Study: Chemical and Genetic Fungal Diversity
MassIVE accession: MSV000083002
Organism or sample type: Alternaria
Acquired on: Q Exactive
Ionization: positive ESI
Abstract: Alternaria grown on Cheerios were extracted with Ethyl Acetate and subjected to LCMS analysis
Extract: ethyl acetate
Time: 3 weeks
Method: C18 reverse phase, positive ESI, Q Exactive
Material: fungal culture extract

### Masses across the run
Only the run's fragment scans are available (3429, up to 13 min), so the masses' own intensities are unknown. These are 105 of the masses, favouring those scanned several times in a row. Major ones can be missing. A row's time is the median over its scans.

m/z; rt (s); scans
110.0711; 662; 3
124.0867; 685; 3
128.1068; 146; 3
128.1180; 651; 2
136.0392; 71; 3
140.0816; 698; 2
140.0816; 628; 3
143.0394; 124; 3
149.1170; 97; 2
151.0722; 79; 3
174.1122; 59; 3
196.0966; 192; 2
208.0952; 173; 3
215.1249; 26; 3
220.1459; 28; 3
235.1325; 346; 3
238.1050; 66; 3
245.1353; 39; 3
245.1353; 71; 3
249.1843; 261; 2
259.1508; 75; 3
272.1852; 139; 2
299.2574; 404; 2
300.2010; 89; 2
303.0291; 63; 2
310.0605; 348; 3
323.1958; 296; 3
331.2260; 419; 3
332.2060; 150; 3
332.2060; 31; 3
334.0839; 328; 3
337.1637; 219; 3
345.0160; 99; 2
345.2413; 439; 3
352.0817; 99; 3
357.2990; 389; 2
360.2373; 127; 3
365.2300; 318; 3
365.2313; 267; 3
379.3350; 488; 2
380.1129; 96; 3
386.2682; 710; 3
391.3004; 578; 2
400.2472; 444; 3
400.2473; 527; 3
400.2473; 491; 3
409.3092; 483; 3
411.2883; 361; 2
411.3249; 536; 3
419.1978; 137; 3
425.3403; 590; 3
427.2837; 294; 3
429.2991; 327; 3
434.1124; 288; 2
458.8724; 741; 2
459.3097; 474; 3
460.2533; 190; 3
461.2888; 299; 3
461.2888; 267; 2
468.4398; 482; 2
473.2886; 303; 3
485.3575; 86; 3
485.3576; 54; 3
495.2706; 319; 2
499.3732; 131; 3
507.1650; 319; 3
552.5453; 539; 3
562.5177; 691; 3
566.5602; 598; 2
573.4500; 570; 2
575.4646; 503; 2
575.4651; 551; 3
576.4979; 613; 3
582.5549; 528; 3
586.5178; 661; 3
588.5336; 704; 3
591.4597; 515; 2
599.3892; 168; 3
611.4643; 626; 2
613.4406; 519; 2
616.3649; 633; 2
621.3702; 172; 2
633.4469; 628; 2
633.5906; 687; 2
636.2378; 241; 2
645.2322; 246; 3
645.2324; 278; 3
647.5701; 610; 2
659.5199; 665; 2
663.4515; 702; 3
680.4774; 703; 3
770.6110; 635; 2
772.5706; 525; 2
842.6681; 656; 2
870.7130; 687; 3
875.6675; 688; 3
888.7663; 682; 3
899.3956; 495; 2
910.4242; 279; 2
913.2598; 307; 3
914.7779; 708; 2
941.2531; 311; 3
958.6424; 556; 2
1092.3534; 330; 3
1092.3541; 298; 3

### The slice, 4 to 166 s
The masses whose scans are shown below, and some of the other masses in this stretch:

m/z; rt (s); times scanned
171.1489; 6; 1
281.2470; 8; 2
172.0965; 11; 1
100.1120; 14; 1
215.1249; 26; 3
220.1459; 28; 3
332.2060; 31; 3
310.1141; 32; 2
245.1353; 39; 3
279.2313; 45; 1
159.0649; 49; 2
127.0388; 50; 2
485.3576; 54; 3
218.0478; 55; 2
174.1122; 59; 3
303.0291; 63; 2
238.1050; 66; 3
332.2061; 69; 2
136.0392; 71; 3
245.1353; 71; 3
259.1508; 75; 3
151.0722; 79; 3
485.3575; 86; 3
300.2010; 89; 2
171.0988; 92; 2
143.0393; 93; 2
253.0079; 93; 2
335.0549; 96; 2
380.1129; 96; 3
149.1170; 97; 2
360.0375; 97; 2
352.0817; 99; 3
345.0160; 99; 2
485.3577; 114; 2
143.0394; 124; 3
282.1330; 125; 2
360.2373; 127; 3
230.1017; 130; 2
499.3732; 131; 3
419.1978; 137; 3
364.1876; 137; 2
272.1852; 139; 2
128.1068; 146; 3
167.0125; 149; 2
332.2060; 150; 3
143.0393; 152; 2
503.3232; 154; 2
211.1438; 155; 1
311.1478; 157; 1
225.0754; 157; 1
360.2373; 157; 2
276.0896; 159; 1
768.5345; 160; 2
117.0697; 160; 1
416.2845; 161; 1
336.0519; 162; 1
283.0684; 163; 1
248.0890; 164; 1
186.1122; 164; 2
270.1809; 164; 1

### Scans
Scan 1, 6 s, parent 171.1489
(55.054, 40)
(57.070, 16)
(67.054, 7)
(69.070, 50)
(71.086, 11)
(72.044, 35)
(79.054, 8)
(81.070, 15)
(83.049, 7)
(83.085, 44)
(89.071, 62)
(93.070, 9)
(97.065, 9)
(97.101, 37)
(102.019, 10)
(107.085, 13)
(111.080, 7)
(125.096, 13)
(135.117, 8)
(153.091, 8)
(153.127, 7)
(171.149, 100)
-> Ion C9H19N2O+, likely [M+H]+ of C9H18N2O; structure open. This scan alone may not settle the call.
Structure candidates for C9H18N2O [M+H]+, most likely first:
  3-Cyclohexyl-1,1-dimethylurea, CN(C)C(=O)NC1CCCCC1, p=0.36
  something else, p=0.64
Annotated peaks:
  171.149: C9H19N2O+ (precursor)
  125.096: C8H13O+
  111.080: C7H11O+
  107.085: C8H11+
  97.101: C7H13+
  97.065: C6H9O+
  93.070: C7H9+
  89.071: C3H9N2O+
  83.085: C6H11+
  83.049: C5H7O+
  81.070: C6H9+
  79.054: C6H7+
  72.044: C3H6NO+
  71.086: C5H11+
  69.070: C5H9+
  67.054: C5H7+
  57.070: C4H9+
  55.054: C4H7+

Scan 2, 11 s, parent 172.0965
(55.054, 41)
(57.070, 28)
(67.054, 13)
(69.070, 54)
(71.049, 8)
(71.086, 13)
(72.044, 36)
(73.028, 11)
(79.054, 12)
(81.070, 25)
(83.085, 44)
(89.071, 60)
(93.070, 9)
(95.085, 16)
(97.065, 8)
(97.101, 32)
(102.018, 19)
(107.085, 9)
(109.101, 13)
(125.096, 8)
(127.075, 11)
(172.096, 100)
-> Ion C8H14NO3+, likely [M+H]+ of C8H13NO3; structure open.
Annotated peaks:
  172.096: C8H14NO3+ (precursor)
  127.075: C7H11O2+
  102.018: C3H4NO3+
  97.101: C7H13+
  97.065: C6H9O+
  95.085: C7H11+
  93.070: C7H9+
  83.085: C6H11+
  81.070: C6H9+
  79.054: C6H7+
  73.028: C3H5O2+
  72.044: C3H6NO+
  71.086: C5H11+
  71.049: C4H7O+
  69.070: C5H9+
  67.054: C5H7+
  57.070: C4H9+
  55.054: C4H7+

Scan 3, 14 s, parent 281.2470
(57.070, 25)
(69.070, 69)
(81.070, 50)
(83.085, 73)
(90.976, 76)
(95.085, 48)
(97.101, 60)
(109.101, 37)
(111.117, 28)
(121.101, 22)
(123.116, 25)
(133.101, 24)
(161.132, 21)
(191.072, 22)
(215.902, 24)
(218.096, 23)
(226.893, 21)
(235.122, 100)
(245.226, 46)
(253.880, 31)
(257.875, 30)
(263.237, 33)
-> The ion is C18H33O2+.
Annotated peaks:
  263.237: C18H31O+
  245.226: C18H29+
  133.101: C10H13+
  123.116: C9H15+
  111.117: C8H15+
  109.101: C8H13+
  97.101: C7H13+
  95.085: C7H11+
  83.085: C6H11+
  81.070: C6H9+
  69.070: C5H9+
  57.070: C4H9+

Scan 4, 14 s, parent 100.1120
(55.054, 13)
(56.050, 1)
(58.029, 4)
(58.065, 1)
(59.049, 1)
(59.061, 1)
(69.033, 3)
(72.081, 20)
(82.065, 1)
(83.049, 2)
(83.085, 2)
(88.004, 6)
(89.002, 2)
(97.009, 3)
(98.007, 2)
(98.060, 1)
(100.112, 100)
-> Ion C6H14N+, likely [M+H]+ of C6H13N; structure open.
Annotated peaks:
  100.112: C6H14N+ (precursor)
  83.085: C6H11+
  72.081: C4H10N+
  58.065: C3H8N+
  55.054: C4H7+

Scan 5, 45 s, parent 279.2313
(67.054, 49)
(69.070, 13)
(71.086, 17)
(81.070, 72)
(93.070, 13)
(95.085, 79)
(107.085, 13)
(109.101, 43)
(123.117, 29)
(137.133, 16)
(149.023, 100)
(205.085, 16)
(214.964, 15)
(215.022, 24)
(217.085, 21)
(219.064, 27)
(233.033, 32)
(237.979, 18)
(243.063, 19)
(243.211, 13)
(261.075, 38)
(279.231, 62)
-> The ion is C18H31O2+.
Annotated peaks:
  279.231: C18H31O2+ (precursor)
  243.211: C18H27+
  137.133: C10H17+
  123.117: C9H15+
  109.101: C8H13+
  107.085: C8H11+
  95.085: C7H11+
  93.070: C7H9+
  81.070: C6H9+
  71.086: C5H11+
  69.070: C5H9+
  67.054: C5H7+

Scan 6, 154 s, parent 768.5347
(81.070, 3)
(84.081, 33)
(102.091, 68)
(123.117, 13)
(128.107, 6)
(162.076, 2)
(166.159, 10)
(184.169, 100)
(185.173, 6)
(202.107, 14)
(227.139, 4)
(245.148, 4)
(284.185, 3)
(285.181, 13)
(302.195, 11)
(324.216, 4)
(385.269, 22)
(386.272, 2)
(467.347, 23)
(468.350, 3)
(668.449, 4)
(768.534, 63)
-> Fragments with one fitting formula: 166.159 C11H20N+, 128.107 C7H14NO+, 123.117 C9H15+, 102.091 C5H12NO+, 84.081 C5H10N+.

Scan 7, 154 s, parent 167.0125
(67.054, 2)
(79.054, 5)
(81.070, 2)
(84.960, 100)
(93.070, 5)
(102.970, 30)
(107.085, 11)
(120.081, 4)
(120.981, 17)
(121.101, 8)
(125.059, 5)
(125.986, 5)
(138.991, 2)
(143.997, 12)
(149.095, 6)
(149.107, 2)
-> Likely inorganic or metal-containing ion.

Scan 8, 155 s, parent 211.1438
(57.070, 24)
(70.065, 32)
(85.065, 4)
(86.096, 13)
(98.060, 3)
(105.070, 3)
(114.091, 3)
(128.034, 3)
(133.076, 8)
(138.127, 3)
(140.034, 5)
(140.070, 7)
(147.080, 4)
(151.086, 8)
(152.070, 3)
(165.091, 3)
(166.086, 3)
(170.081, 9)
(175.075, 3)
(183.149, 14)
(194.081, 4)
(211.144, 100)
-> [M+H]+ of C11H18N2O2; a weak lead is Cyclo(proline-leucine), CC(C)CC1NC(=O)C2CCCN2C1=O or something close to it.
Annotated peaks:
  211.144: C11H19N2O2+ (precursor)
  183.149: C10H19N2O+
  166.086: C9H12NO2+
  165.091: C10H13O2+
  152.070: C8H10NO2+
  151.086: C8H11N2O+
  147.080: C10H11O+
  140.070: C7H10NO2+
  138.127: C9H16N+
  133.076: C8H9N2+
  114.091: C6H12NO+
  105.070: C8H9+
  98.060: C5H8NO+
  86.096: C5H12N+
  85.065: C5H9O+
  70.065: C4H8N+
  57.070: C4H9+

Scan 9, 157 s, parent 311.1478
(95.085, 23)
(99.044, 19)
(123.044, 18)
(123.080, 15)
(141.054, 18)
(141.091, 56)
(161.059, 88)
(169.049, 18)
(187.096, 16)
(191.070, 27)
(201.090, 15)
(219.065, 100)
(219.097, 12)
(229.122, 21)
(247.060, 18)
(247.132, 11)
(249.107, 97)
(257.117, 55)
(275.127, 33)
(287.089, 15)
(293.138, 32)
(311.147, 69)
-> Ion C16H23O6+, likely [M+H]+ of C16H22O6; structure open.
Annotated peaks:
  311.147: C16H23O6+ (precursor)
  293.138: C16H21O5+
  275.127: C16H19O4+
  257.117: C16H17O3+
  247.132: C15H19O3+
  229.122: C15H17O2+
  201.090: C13H13O2+
  191.070: C11H11O3+
  187.096: C9H15O4+
  169.049: C8H9O4+
  161.059: C10H9O2+
  141.091: C8H13O2+
  141.054: C7H9O3+
  123.080: C8H11O+
  123.044: C7H7O2+
  99.044: C5H7O2+
  95.085: C7H11+

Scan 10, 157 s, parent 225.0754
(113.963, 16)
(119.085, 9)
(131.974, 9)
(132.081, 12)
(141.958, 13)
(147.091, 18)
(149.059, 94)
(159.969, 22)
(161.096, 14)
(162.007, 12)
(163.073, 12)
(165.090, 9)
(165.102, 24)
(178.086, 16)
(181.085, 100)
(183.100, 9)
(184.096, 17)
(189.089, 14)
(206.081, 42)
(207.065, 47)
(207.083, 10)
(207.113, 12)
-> Ion C11H13O5+, likely [M+H]+ of C11H12O5; structure open.

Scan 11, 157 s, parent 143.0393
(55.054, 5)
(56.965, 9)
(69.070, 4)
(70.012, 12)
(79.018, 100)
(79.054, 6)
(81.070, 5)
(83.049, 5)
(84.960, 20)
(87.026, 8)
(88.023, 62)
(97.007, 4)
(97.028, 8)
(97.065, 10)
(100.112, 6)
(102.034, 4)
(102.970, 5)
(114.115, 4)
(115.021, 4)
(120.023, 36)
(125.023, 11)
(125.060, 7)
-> Fragments with one fitting formula: 97.065 C6H9O+, 79.054 C6H7+.

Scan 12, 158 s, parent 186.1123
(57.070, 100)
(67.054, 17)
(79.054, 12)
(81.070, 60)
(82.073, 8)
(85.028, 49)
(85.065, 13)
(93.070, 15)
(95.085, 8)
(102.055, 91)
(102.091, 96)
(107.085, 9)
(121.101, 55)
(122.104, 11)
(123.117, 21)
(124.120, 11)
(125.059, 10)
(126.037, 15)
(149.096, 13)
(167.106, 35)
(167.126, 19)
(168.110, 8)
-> Ion C9H16NO3+, likely [M+H]+ of C9H15NO3; structure open.
Structure candidates for C9H15NO3 [M+H]+, most likely first:
  CC(=O)CC(=O)NC(=O)CC(C)C (in silico), p=0.07
  2-methyl-N-(3-oxobutanoyl)butanamide, CCC(C)C(=O)NC(=O)CC(C)=O, p=0.06
  N-(3-oxobutanoyl)pentanamide, CCCCC(=O)NC(=O)CC(C)=O, p=0.04
  something else, p=0.83
Annotated peaks:
  125.059: C7H9O2+
  107.085: C8H11+
  102.091: C5H12NO+
  102.055: C4H8NO2+
  95.085: C7H11+
  93.070: C7H9+
  85.065: C5H9O+
  85.028: C4H5O2+
  81.070: C6H9+
  79.054: C6H7+
  67.054: C5H7+
  57.070: C4H9+

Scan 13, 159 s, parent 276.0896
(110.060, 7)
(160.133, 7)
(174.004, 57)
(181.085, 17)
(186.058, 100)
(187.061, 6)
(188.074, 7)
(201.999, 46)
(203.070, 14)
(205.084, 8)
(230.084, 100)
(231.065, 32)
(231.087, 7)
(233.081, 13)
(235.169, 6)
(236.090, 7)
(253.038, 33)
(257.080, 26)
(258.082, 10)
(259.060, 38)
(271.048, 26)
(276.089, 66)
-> Probably not a sample metabolite as such: calcium adduct ion, CaC13H18NO3+.

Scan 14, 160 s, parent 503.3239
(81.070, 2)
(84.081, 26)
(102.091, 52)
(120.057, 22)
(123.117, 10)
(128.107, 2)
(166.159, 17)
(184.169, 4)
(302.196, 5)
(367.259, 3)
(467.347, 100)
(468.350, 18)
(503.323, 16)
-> Losses from the precursor: HCl to 467.347. Fragments with one fitting formula: 166.159 C11H20N+, 123.117 C9H15+, 102.091 C5H12NO+, 84.081 C5H10N+.

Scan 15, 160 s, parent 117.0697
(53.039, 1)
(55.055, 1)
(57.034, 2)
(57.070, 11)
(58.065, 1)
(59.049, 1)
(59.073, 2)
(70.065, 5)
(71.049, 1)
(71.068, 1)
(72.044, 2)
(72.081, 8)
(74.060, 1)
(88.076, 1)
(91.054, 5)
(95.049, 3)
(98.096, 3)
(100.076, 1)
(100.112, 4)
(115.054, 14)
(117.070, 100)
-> Fragments with one fitting formula: 115.054 C9H7+, 91.054 C7H7+, 55.055 C4H7+, 53.039 C4H5+.

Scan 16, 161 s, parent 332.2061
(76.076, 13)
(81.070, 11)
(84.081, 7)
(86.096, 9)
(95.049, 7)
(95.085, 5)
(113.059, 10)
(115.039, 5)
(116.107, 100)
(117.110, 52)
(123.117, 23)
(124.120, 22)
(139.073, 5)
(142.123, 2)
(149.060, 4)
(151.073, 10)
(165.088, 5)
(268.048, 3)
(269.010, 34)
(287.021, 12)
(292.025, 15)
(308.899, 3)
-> Ion formula probably C16H30NO6+. This ion alone may not settle the call.
Annotated peaks:
  149.060: C9H9O2+
  123.117: C9H15+
  115.039: C5H7O3+
  113.059: C6H9O2+
  95.085: C7H11+
  95.049: C6H7O+
  81.070: C6H9+

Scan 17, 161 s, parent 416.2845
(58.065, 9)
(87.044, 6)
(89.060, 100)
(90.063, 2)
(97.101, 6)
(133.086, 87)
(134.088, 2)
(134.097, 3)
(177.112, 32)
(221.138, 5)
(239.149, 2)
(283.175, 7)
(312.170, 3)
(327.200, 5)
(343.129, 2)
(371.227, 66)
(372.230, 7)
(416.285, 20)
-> Ion C18H42NO9+, likely [M+NH4]+ of C18H38O9; structure open.
Structure candidates for C18H38O9 [M+NH4]+, most likely first:
  3,6,9,12,15,18,21,24-octaoxahexacosan-1-ol, CCOCCOCCOCCOCCOCCOCCOCCOCCO, p=0.41
  something else, p=0.59
Annotated peaks:
  416.285: C18H42NO9+ (precursor)
  371.227: C16H35O9+
  327.200: C14H31O8+
  283.175: C12H27O7+
  221.138: C10H21O5+
  177.112: C8H17O4+
  133.086: C6H13O3+
  97.101: C7H13+
  89.060: C4H9O2+
  87.044: C4H7O2+

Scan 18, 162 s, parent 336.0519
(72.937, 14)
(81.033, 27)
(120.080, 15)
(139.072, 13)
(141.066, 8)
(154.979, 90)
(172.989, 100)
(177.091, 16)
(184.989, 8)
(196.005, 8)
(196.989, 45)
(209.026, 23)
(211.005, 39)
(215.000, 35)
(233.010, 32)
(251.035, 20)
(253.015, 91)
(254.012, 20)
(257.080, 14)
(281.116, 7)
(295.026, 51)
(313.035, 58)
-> Fragments with one fitting formula: 120.080 C8H10N+, 81.033 C5H5O+.

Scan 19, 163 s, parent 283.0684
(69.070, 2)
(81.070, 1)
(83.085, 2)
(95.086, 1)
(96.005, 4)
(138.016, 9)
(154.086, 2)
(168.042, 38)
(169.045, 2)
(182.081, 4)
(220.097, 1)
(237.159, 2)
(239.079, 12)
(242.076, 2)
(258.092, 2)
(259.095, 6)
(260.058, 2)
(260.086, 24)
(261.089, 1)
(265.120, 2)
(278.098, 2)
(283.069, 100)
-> Ion formula probably C13H12N2NaO4+.
Annotated peaks:
  283.069: C13H12N2NaO4+ (precursor)
  239.079: C12H12N2NaO2+
  168.042: C9H7NNaO+
  138.016: C4H5NNaO3+
  96.005: C2H3NNaO2+
  69.070: C5H9+

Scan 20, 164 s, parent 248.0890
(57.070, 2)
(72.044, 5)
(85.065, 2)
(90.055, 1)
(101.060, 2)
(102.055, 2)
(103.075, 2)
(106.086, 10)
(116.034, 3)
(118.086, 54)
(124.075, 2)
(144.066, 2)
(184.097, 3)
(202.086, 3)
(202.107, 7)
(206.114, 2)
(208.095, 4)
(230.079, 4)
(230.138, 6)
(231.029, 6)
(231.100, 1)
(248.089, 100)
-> Ion C11H15NNaO4+, likely [M+Na]+ of C11H15NO4; structure open. This scan alone may not settle the call.
Annotated peaks:
  248.089: C11H15NNaO4+ (precursor)
  230.079: C11H13NNaO3+
  184.097: C9H14NO3+
  124.075: C7H10NO+
  118.086: C5H12NO2+
  116.034: C4H6NO3+
  106.086: C4H12NO2+
  102.055: C4H8NO2+
  72.044: C3H6NO+

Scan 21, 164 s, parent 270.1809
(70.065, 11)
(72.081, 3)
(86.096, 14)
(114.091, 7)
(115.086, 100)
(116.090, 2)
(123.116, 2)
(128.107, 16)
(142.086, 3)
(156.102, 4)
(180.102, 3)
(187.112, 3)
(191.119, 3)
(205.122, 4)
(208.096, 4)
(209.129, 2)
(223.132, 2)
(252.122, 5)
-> Ion C13H24N3O3+, likely [M+H]+ of C13H23N3O3; structure open. Class: Carboxylic acids and derivatives.
Annotated peaks:
  156.102: C8H14NO2+
  128.107: C7H14NO+
  115.086: C5H11N2O+
  114.091: C6H12NO+
  86.096: C5H12N+
  70.065: C4H8N+

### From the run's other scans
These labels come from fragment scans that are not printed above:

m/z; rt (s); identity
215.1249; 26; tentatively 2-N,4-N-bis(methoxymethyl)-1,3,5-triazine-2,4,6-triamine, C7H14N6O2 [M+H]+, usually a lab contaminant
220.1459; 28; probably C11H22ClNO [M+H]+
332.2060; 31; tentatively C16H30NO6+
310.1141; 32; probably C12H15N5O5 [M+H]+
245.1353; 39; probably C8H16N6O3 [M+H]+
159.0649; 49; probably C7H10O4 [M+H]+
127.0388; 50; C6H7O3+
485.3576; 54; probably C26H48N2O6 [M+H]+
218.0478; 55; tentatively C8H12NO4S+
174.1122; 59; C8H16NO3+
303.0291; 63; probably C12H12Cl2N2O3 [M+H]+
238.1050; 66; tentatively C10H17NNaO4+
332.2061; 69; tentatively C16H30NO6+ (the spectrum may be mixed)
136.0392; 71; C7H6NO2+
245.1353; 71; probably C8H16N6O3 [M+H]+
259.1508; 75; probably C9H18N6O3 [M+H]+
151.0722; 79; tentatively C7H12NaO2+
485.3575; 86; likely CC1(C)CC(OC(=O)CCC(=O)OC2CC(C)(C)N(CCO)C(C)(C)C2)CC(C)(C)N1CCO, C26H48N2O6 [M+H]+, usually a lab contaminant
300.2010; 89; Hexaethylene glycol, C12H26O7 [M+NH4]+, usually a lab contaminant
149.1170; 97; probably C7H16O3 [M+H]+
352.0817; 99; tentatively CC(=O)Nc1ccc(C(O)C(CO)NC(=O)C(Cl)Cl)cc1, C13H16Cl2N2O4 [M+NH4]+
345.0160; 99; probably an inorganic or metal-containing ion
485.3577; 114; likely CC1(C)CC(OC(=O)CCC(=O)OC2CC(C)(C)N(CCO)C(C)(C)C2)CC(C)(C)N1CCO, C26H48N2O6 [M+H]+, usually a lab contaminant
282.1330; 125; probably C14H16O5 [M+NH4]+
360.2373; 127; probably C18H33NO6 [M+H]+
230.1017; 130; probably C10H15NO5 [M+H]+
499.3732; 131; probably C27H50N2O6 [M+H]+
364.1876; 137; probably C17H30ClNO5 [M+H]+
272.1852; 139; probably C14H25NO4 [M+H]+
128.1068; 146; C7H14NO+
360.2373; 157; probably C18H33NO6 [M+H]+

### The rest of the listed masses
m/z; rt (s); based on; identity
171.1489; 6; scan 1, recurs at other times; probably C9H18N2O [M+H]+ (perhaps background, or a peak's tail)
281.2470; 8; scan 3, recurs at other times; C18H33O2+ (perhaps background, or a peak's tail)
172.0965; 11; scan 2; probably C8H13NO3 [M+H]+
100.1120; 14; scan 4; probably C6H13N [M+H]+
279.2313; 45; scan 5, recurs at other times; C18H31O2+ (perhaps background, or a peak's tail)
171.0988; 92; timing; probably [M+Na]+ of the molecule that gives 149.1170 (C7H16O3)
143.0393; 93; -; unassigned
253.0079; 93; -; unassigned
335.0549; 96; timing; probably [M+H]+ of the molecule that gives 352.0817 (tentatively CC(=O)Nc1ccc(C(O)C(CO)NC(=O)C(Cl)Cl)cc1)
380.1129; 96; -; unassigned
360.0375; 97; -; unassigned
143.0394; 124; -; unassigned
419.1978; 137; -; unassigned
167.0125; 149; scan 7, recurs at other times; probably an inorganic or metal-containing ion (perhaps background, or a peak's tail)
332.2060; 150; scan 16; tentatively C16H30NO6+
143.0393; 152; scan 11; unassigned
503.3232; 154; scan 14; unassigned
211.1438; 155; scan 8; tentatively Cyclo(proline-leucine) or an isomer, C11H18N2O2 [M+H]+
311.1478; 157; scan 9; probably C16H22O6 [M+H]+
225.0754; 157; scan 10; probably C11H12O5 [M+H]+
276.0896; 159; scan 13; probably a calcium adduct ion
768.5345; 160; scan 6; unassigned
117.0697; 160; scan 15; unassigned
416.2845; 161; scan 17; probably C18H38O9 [M+NH4]+
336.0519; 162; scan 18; unassigned
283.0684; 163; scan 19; tentatively C13H12N2NaO4+
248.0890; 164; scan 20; probably C11H15NO4 [M+Na]+
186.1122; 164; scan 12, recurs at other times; probably C9H15NO3 [M+H]+ (perhaps background, or a peak's tail)
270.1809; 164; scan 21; probably C13H23N3O3 [M+H]+

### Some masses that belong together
- At 97 s, 2 masses probably come from one molecule, C7H16O3: 149.1170 [M+H]+ and 171.0988 [M+Na]+.
- At 99 s, 2 masses probably come from one molecule, tentatively CC(=O)Nc1ccc(C(O)C(CO)NC(=O)C(Cl)Cl)cc1 (C13H16Cl2N2O4): 352.0817 [M+NH4]+ and 335.0549 [M+H]+.